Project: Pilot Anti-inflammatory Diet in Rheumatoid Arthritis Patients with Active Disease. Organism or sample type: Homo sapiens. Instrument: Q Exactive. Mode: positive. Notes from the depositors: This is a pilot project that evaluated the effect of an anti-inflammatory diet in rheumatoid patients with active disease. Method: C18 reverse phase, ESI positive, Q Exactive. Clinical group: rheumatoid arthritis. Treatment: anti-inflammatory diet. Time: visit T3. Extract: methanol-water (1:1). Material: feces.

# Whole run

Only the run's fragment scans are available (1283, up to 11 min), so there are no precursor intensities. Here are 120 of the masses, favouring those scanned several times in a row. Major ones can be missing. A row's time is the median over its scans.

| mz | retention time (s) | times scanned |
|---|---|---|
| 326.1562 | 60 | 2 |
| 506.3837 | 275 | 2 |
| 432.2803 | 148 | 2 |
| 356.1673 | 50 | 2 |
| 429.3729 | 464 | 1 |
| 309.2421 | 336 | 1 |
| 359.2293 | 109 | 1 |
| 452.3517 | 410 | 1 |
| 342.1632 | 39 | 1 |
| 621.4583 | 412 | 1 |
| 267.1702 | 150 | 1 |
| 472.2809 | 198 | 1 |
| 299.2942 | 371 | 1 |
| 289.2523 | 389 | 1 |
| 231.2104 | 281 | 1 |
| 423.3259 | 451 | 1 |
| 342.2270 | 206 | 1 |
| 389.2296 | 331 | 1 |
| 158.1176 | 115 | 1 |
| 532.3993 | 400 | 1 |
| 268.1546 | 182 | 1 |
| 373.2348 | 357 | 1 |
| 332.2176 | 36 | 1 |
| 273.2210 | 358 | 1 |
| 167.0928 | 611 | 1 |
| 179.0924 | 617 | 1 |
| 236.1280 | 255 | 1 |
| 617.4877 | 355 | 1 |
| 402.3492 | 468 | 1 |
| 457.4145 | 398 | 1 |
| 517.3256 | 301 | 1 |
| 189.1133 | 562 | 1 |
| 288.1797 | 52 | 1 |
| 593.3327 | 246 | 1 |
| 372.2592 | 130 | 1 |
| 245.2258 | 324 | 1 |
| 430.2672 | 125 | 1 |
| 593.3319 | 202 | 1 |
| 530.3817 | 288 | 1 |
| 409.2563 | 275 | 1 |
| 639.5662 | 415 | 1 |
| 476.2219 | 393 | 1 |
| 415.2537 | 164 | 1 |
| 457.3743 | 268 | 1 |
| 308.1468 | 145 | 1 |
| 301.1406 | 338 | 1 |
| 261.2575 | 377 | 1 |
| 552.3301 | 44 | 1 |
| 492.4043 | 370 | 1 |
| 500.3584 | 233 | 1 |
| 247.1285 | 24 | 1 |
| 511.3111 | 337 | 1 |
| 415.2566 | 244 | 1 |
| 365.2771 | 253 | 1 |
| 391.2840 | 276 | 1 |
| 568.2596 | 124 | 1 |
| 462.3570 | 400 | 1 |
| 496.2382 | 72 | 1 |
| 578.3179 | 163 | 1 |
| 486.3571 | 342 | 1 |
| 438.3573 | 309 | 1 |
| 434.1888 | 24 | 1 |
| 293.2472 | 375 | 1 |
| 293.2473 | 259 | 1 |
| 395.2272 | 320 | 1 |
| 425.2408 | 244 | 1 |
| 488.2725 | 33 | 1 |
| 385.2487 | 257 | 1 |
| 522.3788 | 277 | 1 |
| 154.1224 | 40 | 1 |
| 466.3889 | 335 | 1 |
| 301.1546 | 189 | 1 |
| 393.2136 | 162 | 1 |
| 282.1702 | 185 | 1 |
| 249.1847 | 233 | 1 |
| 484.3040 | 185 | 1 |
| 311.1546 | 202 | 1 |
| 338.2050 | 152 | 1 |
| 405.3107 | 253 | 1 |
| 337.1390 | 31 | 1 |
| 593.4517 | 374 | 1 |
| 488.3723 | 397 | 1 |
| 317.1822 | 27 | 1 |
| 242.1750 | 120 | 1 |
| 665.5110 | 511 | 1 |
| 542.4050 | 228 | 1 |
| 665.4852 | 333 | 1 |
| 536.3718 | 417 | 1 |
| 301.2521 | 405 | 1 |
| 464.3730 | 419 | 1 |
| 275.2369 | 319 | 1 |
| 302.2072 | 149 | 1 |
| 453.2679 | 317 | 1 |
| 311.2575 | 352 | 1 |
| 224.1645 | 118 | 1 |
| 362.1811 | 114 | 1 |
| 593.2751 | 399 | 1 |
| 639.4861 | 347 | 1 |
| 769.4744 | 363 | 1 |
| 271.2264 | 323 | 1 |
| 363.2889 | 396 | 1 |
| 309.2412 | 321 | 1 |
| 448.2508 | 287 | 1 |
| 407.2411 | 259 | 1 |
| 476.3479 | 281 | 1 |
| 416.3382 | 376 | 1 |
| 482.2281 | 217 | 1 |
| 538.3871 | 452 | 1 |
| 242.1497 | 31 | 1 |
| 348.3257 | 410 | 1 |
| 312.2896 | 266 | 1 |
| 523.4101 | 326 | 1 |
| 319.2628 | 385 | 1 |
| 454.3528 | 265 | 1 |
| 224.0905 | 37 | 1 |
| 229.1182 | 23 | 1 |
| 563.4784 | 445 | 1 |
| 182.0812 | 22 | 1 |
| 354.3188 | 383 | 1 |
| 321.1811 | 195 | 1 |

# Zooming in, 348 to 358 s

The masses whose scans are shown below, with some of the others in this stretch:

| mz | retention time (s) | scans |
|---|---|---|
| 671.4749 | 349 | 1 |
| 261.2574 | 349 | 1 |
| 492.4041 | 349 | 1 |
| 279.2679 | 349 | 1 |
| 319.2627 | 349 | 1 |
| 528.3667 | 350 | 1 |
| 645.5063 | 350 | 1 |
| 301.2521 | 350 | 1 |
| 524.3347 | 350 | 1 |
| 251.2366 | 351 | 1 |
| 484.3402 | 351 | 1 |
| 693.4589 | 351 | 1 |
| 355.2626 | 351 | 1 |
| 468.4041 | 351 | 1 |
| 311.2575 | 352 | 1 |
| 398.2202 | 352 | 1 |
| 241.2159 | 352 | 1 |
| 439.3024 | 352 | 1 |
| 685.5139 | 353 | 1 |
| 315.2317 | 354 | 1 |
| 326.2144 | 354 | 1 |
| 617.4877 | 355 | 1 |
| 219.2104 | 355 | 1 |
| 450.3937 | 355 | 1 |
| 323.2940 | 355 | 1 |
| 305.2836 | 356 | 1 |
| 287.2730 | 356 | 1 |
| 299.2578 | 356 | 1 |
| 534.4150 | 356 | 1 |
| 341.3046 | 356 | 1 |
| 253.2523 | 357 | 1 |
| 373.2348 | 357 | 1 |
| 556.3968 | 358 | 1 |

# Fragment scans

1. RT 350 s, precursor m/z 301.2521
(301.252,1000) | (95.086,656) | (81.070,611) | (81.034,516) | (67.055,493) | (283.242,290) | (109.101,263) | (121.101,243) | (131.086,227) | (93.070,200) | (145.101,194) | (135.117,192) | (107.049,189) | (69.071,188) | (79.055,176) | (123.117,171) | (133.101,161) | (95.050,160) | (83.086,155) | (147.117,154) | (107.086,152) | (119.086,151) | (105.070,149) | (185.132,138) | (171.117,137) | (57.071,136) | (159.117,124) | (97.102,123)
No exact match. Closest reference: FA 20:3 ([M+H-H2O]+ 289.2526), shifted by +12.0000 (+C). (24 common, 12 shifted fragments) Ion formula C21H33O+. The formula is firmer than the structure.
Assigned peaks: 301.252 precursor | 283.242 C21H31+ (loss of H2O) | 185.132 C14H17+ | 171.117 C13H15+ | 159.117 C12H15+ | 147.117 C11H15+ | 145.101 C11H13+ | 135.117 C10H15+ | 133.101 C10H13+ | 131.086 C10H11+ | 123.117 C9H15+ | 121.101 C9H13+ | 119.086 C9H11+ | 109.101 C8H13+ | 107.086 C8H11+ | 105.070 C8H9+ | 97.102 C7H13+ | 95.086 C7H11+ | 93.070 C7H9+ | 83.086 C6H11+ | 81.070 C6H9+ | 79.055 C6H7+ | 69.071 C5H9+ | 67.055 C5H7+ | 57.071 C4H9+

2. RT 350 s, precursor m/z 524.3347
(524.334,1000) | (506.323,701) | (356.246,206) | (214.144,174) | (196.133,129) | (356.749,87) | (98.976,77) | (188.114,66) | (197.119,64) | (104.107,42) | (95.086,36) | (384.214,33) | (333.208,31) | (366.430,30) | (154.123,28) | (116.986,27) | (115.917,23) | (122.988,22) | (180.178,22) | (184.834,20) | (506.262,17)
Low-mass fragments fit 104.107 C5H14NO+, 95.086 C7H11+.

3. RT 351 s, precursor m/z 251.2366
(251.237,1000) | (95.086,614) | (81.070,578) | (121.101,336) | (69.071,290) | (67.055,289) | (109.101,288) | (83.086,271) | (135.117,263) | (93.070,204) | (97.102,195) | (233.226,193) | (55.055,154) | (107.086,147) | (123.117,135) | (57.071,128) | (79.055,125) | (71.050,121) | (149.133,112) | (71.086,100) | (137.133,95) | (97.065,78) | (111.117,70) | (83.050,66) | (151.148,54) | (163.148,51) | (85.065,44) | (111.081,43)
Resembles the [M+H-H2O]+ spectrum of FA 18:1 (m/z 265.2526); the precursor differs by -CH2. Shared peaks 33, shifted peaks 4. Ion formula C17H31O+.
Assigned peaks: 251.237 precursor | 233.226 C17H29+ (loss of H2O) | 163.148 C12H19+ (loss of C5H12O) | 151.148 C11H19+ | 149.133 C11H17+ | 137.133 C10H17+ | 135.117 C10H15+ | 123.117 C9H15+ | 121.101 C9H13+ | 111.117 C8H15+ | 111.081 C7H11O+ | 109.101 C8H13+ | 107.086 C8H11+ | 97.102 C7H13+ | 97.065 C6H9O+ | 95.086 C7H11+ | 93.070 C7H9+ | 85.065 C5H9O+ | 83.086 C6H11+ | 83.050 C5H7O+ | 81.070 C6H9+ | 79.055 C6H7+ | 71.086 C5H11+ | 71.050 C4H7O+ | 69.071 C5H9+ | 67.055 C5H7+ | 57.071 C4H9+ | 55.055 C4H7+

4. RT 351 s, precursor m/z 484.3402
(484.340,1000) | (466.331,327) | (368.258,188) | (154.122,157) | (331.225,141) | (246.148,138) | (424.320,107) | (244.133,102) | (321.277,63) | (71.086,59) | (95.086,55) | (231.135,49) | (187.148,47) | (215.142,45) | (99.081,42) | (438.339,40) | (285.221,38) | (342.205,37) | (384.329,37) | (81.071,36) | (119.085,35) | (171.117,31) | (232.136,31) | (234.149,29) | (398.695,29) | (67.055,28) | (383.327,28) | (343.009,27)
Losses from the precursor: H2O to 466.331, C2H4O2 to 424.320. Low-mass fragments fit 171.117 C13H15+, 119.085 C9H11+, 99.081 C6H11O+, 95.086 C7H11+, 81.071 C6H9+, 71.086 C5H11+, 67.055 C5H7+.

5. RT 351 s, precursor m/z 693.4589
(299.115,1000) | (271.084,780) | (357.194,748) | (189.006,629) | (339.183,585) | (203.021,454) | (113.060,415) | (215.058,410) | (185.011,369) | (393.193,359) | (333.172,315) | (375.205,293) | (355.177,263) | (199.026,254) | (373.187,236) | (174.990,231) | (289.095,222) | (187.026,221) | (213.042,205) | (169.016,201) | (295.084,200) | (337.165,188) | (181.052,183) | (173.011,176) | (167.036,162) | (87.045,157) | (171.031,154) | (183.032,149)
Low-mass fragments fit 113.060 C6H9O2+, 87.045 C4H7O2+.

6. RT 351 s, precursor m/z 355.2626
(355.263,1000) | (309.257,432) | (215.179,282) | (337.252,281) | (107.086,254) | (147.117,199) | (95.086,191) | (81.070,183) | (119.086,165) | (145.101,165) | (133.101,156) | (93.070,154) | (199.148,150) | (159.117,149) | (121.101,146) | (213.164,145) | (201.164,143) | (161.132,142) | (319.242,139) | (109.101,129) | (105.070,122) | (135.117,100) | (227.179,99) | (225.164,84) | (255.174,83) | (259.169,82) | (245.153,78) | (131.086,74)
Ion formula C24H35O2+; adduct and structure open. Likely class: Steroids and steroid derivatives.
Assigned peaks: 355.263 precursor | 337.252 C24H33O+ (loss of H2O) | 319.242 C24H31+ (loss of 2 H2O) | 309.257 C23H33+ (loss of CH2O2) | 259.169 C17H23O2+ (loss of C7H12) | 255.174 C18H23O+ | 245.153 C16H21O2+ | 227.179 C17H23+ | 225.164 C17H21+ | 215.179 C16H23+ | 213.164 C16H21+ | 201.164 C15H21+ | 199.148 C15H19+ | 161.132 C12H17+ | 159.117 C12H15+ | 147.117 C11H15+ | 145.101 C11H13+ | 135.117 C10H15+ | 133.101 C10H13+ | 131.086 C10H11+ | 121.101 C9H13+ | 119.086 C9H11+ | 109.101 C8H13+ | 107.086 C8H11+ | 105.070 C8H9+ | 95.086 C7H11+ | 93.070 C7H9+ | 81.070 C6H9+

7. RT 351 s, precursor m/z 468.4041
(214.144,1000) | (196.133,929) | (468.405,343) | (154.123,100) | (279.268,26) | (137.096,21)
Ion formula C28H54NO4+; adduct and structure open. Likely class: Carboxylic acids and derivatives.
Assigned peaks: 468.405 precursor | 214.144 C11H20NO3+ | 196.133 C11H18NO2+ | 154.123 C9H16NO+

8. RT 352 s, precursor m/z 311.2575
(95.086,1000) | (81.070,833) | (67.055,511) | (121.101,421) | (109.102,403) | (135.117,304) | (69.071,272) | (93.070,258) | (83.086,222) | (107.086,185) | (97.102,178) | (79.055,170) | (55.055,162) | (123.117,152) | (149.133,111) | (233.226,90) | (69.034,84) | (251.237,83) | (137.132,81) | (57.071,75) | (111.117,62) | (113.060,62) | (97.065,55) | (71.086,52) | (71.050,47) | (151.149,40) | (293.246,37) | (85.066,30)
Ion formula C19H35O3+; adduct and structure open. Likely class: Fatty Acyls.
Assigned peaks: 251.237 C17H31O+ (loss of C2H4O2) | 233.226 C17H29+ (loss of C2H6O3) | 149.133 C11H17+ | 137.132 C10H17+ | 135.117 C10H15+ | 123.117 C9H15+ | 121.101 C9H13+ | 113.060 C6H9O2+ | 111.117 C8H15+ | 109.102 C8H13+ | 107.086 C8H11+ | 97.102 C7H13+ | 97.065 C6H9O+ | 95.086 C7H11+ | 93.070 C7H9+ | 83.086 C6H11+ | 81.070 C6H9+ | 79.055 C6H7+ | 71.086 C5H11+ | 71.050 C4H7O+ | 69.071 C5H9+ | 69.034 C4H5O+ | 67.055 C5H7+ | 57.071 C4H9+ | 55.055 C4H7+

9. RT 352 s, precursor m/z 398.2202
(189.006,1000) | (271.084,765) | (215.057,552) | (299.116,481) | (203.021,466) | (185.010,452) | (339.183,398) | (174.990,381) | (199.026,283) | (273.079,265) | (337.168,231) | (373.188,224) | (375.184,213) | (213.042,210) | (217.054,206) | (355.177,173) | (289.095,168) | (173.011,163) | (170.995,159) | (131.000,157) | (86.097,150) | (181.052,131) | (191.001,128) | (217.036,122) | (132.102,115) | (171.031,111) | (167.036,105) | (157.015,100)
Low-mass fragments fit 132.102 C6H14NO2+, 86.097 C5H12N+. Commonly read as 86.097 (leucine or isoleucine immonium), though other structures fit.

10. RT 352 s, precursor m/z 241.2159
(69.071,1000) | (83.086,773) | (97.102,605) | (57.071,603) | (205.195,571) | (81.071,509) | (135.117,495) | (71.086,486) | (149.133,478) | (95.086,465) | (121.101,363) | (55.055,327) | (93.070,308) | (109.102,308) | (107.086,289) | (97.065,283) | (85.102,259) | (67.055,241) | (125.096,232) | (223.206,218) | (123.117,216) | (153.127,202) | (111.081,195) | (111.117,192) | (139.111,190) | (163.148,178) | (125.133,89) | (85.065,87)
Ion formula C15H29O2+; adduct and structure open.
Assigned peaks: 223.206 C15H27O+ (loss of H2O) | 205.195 C15H25+ (loss of 2 H2O) | 163.148 C12H19+ | 153.127 C10H17O+ (loss of C5H12O) | 139.111 C9H15O+ | 125.133 C9H17+ | 125.096 C8H13O+ | 123.117 C9H15+ | 121.101 C9H13+ | 111.117 C8H15+ | 111.081 C7H11O+ | 109.102 C8H13+ | 107.086 C8H11+ | 97.102 C7H13+ | 97.065 C6H9O+ | 95.086 C7H11+ | 93.070 C7H9+ | 85.102 C6H13+ | 85.065 C5H9O+ | 83.086 C6H11+ | 81.071 C6H9+ | 71.086 C5H11+ | 69.071 C5H9+ | 67.055 C5H7+ | 57.071 C4H9+ | 55.055 C4H7+

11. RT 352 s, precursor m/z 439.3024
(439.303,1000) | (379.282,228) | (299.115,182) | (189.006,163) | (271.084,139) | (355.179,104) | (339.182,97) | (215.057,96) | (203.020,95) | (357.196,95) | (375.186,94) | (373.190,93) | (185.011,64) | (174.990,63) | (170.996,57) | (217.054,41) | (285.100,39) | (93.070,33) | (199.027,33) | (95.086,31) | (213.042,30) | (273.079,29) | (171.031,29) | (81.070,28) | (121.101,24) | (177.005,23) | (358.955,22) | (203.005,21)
Losses from the precursor: C2H4O2 to 379.282. Low-mass fragments fit 121.101 C9H13+, 95.086 C7H11+, 93.070 C7H9+, 81.070 C6H9+.

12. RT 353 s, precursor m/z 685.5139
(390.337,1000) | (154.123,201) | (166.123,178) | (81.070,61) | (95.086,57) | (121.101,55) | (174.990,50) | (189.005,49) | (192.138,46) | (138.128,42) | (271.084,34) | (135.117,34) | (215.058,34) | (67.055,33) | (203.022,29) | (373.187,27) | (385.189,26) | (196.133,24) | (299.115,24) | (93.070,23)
Tentative formulas, best first: C41H69N2O6+ 0.35. Low-mass fragments fit 166.123 C10H16NO+, 154.123 C9H16NO+, 121.101 C9H13+, 95.086 C7H11+, 81.070 C6H9+.

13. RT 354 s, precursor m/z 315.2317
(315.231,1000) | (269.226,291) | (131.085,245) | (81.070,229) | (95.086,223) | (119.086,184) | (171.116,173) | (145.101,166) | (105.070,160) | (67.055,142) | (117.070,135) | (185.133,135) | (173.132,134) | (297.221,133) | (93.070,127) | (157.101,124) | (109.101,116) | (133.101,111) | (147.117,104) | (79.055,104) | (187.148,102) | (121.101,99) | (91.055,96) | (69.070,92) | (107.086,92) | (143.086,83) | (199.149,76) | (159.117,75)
Ion formula C21H31O2+; adduct and structure open.
Assigned peaks: 315.231 precursor | 297.221 C21H29O+ (loss of H2O) | 269.226 C20H29+ (loss of CH2O2) | 199.149 C15H19+ | 187.148 C14H19+ | 185.133 C14H17+ | 173.132 C13H17+ | 171.116 C13H15+ | 159.117 C12H15+ | 157.101 C12H13+ | 147.117 C11H15+ | 145.101 C11H13+ | 143.086 C11H11+ | 133.101 C10H13+ | 131.085 C10H11+ | 121.101 C9H13+ | 119.086 C9H11+ | 117.070 C9H9+ | 109.101 C8H13+ | 107.086 C8H11+ | 105.070 C8H9+ | 95.086 C7H11+ | 93.070 C7H9+ | 91.055 C7H7+ | 81.070 C6H9+ | 79.055 C6H7+ | 69.070 C5H9+ | 67.055 C5H7+

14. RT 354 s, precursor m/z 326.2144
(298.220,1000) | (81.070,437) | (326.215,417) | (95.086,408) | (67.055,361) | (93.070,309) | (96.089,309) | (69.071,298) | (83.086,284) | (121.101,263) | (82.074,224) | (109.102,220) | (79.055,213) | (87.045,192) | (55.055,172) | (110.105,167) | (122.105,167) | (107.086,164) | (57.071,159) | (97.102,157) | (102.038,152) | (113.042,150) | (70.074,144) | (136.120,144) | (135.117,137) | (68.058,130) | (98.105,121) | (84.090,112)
C18H32NO2S+; most likely C18H31NO2S as [M+H]+. No structure assigned.
Assigned peaks: 326.215 precursor | 298.220 C17H32NOS+ (loss of CO) | 135.117 C10H15+ | 121.101 C9H13+ | 113.042 C6H9S+ | 109.102 C8H13+ | 107.086 C8H11+ | 102.038 C4H8NS+ | 97.102 C7H13+ | 95.086 C7H11+ | 93.070 C7H9+ | 87.045 C4H7O2+ | 83.086 C6H11+ | 81.070 C6H9+ | 79.055 C6H7+ | 69.071 C5H9+ | 67.055 C5H7+ | 57.071 C4H9+ | 55.055 C4H7+

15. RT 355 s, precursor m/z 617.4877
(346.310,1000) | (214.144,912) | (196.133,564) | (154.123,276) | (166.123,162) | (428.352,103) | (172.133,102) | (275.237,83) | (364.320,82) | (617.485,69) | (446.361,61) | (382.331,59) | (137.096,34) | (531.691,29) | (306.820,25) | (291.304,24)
Low-mass fragments fit 172.133 C9H18NO2+, 166.123 C10H16NO+, 154.123 C9H16NO+.

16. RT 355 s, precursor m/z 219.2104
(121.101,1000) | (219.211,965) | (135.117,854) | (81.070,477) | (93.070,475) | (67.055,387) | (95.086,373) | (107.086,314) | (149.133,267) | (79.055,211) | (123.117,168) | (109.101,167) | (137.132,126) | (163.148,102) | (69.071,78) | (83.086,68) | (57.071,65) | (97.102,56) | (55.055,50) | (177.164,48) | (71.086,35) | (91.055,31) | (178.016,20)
Ion formula C16H27+; adduct and structure open.
Assigned peaks: 219.211 precursor | 177.164 C13H21+ (loss of C3H6) | 163.148 C12H19+ (loss of C4H8) | 149.133 C11H17+ (loss of C5H10) | 137.132 C10H17+ (loss of C6H10) | 135.117 C10H15+ (loss of C6H12) | 123.117 C9H15+ (loss of C7H12) | 121.101 C9H13+ (loss of C7H14) | 109.101 C8H13+ | 107.086 C8H11+ | 97.102 C7H13+ | 95.086 C7H11+ | 93.070 C7H9+ | 83.086 C6H11+ | 81.070 C6H9+ | 79.055 C6H7+ | 69.071 C5H9+ | 67.055 C5H7+ | 57.071 C4H9+ | 55.055 C4H7+

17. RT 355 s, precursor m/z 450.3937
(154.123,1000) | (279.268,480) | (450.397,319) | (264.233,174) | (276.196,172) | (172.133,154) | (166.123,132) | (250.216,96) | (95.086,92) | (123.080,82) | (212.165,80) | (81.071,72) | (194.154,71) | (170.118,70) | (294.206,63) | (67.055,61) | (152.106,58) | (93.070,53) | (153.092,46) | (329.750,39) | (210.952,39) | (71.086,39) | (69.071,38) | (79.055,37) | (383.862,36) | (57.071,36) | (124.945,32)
Ion formula C28H52NO3+; adduct and structure open.
Assigned peaks: 450.397 precursor | 294.206 C17H28NO3+ | 279.268 C19H35O+ | 264.233 C17H30NO+ | 250.216 C16H28NO+ | 212.165 C12H22NO2+ | 194.154 C12H20NO+ | 172.133 C9H18NO2+ | 170.118 C9H16NO2+ | 166.123 C10H16NO+ | 154.123 C9H16NO+ | 153.092 C9H13O2+ | 152.106 C9H14NO+ | 123.080 C8H11O+ | 95.086 C7H11+ | 93.070 C7H9+ | 81.071 C6H9+ | 67.055 C5H7+

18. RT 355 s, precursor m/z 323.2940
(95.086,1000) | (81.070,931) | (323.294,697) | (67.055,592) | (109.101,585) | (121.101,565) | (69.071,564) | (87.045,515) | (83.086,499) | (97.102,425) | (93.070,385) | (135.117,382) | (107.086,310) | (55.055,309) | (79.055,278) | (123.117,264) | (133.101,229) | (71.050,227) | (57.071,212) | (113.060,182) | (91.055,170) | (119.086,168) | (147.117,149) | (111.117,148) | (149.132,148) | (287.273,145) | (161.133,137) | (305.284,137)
Ion formula C21H39O2+; adduct and structure open. Likely class: Fatty Acyls.
Assigned peaks: 323.294 precursor | 305.284 C21H37O+ (loss of H2O) | 287.273 C21H35+ (loss of 2 H2O) | 161.133 C12H17+ | 149.132 C11H17+ | 147.117 C11H15+ | 135.117 C10H15+ | 133.101 C10H13+ | 123.117 C9H15+ | 121.101 C9H13+ | 119.086 C9H11+ | 113.060 C6H9O2+ | 111.117 C8H15+ | 109.101 C8H13+ | 107.086 C8H11+ | 97.102 C7H13+ | 95.086 C7H11+ | 93.070 C7H9+ | 91.055 C7H7+ | 87.045 C4H7O2+ | 83.086 C6H11+ | 81.070 C6H9+ | 79.055 C6H7+ | 71.050 C4H7O+ | 69.071 C5H9+ | 67.055 C5H7+ | 57.071 C4H9+ | 55.055 C4H7+

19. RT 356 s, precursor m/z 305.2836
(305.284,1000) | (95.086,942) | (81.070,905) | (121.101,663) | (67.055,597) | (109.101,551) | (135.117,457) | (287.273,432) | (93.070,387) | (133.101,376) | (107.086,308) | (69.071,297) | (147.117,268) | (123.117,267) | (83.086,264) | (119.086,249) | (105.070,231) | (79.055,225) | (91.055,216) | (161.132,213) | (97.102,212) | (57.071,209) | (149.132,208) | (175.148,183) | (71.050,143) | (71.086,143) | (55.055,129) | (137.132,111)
Ion formula C21H37O+; adduct and structure open.
Assigned peaks: 305.284 precursor | 287.273 C21H35+ (loss of H2O) | 175.148 C13H19+ | 161.132 C12H17+ | 149.132 C11H17+ | 147.117 C11H15+ | 137.132 C10H17+ | 135.117 C10H15+ | 133.101 C10H13+ | 123.117 C9H15+ | 121.101 C9H13+ | 119.086 C9H11+ | 109.101 C8H13+ | 107.086 C8H11+ | 105.070 C8H9+ | 97.102 C7H13+ | 95.086 C7H11+ | 93.070 C7H9+ | 91.055 C7H7+ | 83.086 C6H11+ | 81.070 C6H9+ | 79.055 C6H7+ | 71.086 C5H11+ | 71.050 C4H7O+ | 69.071 C5H9+ | 67.055 C5H7+ | 57.071 C4H9+ | 55.055 C4H7+

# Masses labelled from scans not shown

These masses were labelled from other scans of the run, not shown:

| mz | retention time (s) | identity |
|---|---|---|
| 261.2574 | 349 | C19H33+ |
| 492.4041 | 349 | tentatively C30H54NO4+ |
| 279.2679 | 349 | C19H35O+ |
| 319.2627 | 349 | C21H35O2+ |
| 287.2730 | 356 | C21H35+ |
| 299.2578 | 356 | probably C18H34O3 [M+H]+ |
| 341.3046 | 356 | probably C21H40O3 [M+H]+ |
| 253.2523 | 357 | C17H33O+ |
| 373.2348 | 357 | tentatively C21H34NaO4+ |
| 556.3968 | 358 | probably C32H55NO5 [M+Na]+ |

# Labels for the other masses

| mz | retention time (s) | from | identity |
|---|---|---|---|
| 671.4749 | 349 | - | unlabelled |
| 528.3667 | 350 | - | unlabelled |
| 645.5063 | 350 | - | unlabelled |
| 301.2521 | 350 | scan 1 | C21H33O+ |
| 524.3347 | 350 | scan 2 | unlabelled |
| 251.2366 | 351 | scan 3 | C17H31O+ |
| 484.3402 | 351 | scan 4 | unlabelled |
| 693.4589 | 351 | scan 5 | unlabelled |
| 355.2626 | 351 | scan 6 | C24H35O2+ |
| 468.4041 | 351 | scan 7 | C28H54NO4+ |
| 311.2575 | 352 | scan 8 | C19H35O3+ |
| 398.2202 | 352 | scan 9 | unlabelled |
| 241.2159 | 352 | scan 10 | C15H29O2+ |
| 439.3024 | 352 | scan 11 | unlabelled |
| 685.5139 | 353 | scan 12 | unlabelled |
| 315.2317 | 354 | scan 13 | C21H31O2+ |
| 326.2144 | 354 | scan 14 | probably C18H31NO2S [M+H]+ |
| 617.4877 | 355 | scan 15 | unlabelled |
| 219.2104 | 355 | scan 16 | C16H27+ |
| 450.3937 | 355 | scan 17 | C28H52NO3+ |
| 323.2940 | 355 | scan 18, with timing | probably [M+H-H2O]+ of the molecule that gives 341.3046 (C21H40O3) |
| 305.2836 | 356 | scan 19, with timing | probably [M+H-2H2O]+ of the molecule that gives 341.3046 (C21H40O3) |
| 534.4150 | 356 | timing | probably [M+H]+ of the molecule that gives 556.3968 (C32H55NO5) |

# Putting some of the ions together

- At 356 s, 3 masses probably come from one molecule, C21H40O3: 341.3046 [M+H]+, 323.2940 [M+H-H2O]+ and 305.2836 [M+H-2H2O]+.
- At 358 s, 2 masses probably come from one molecule, C32H55NO5: 556.3968 [M+Na]+ and 534.4150 [M+H]+.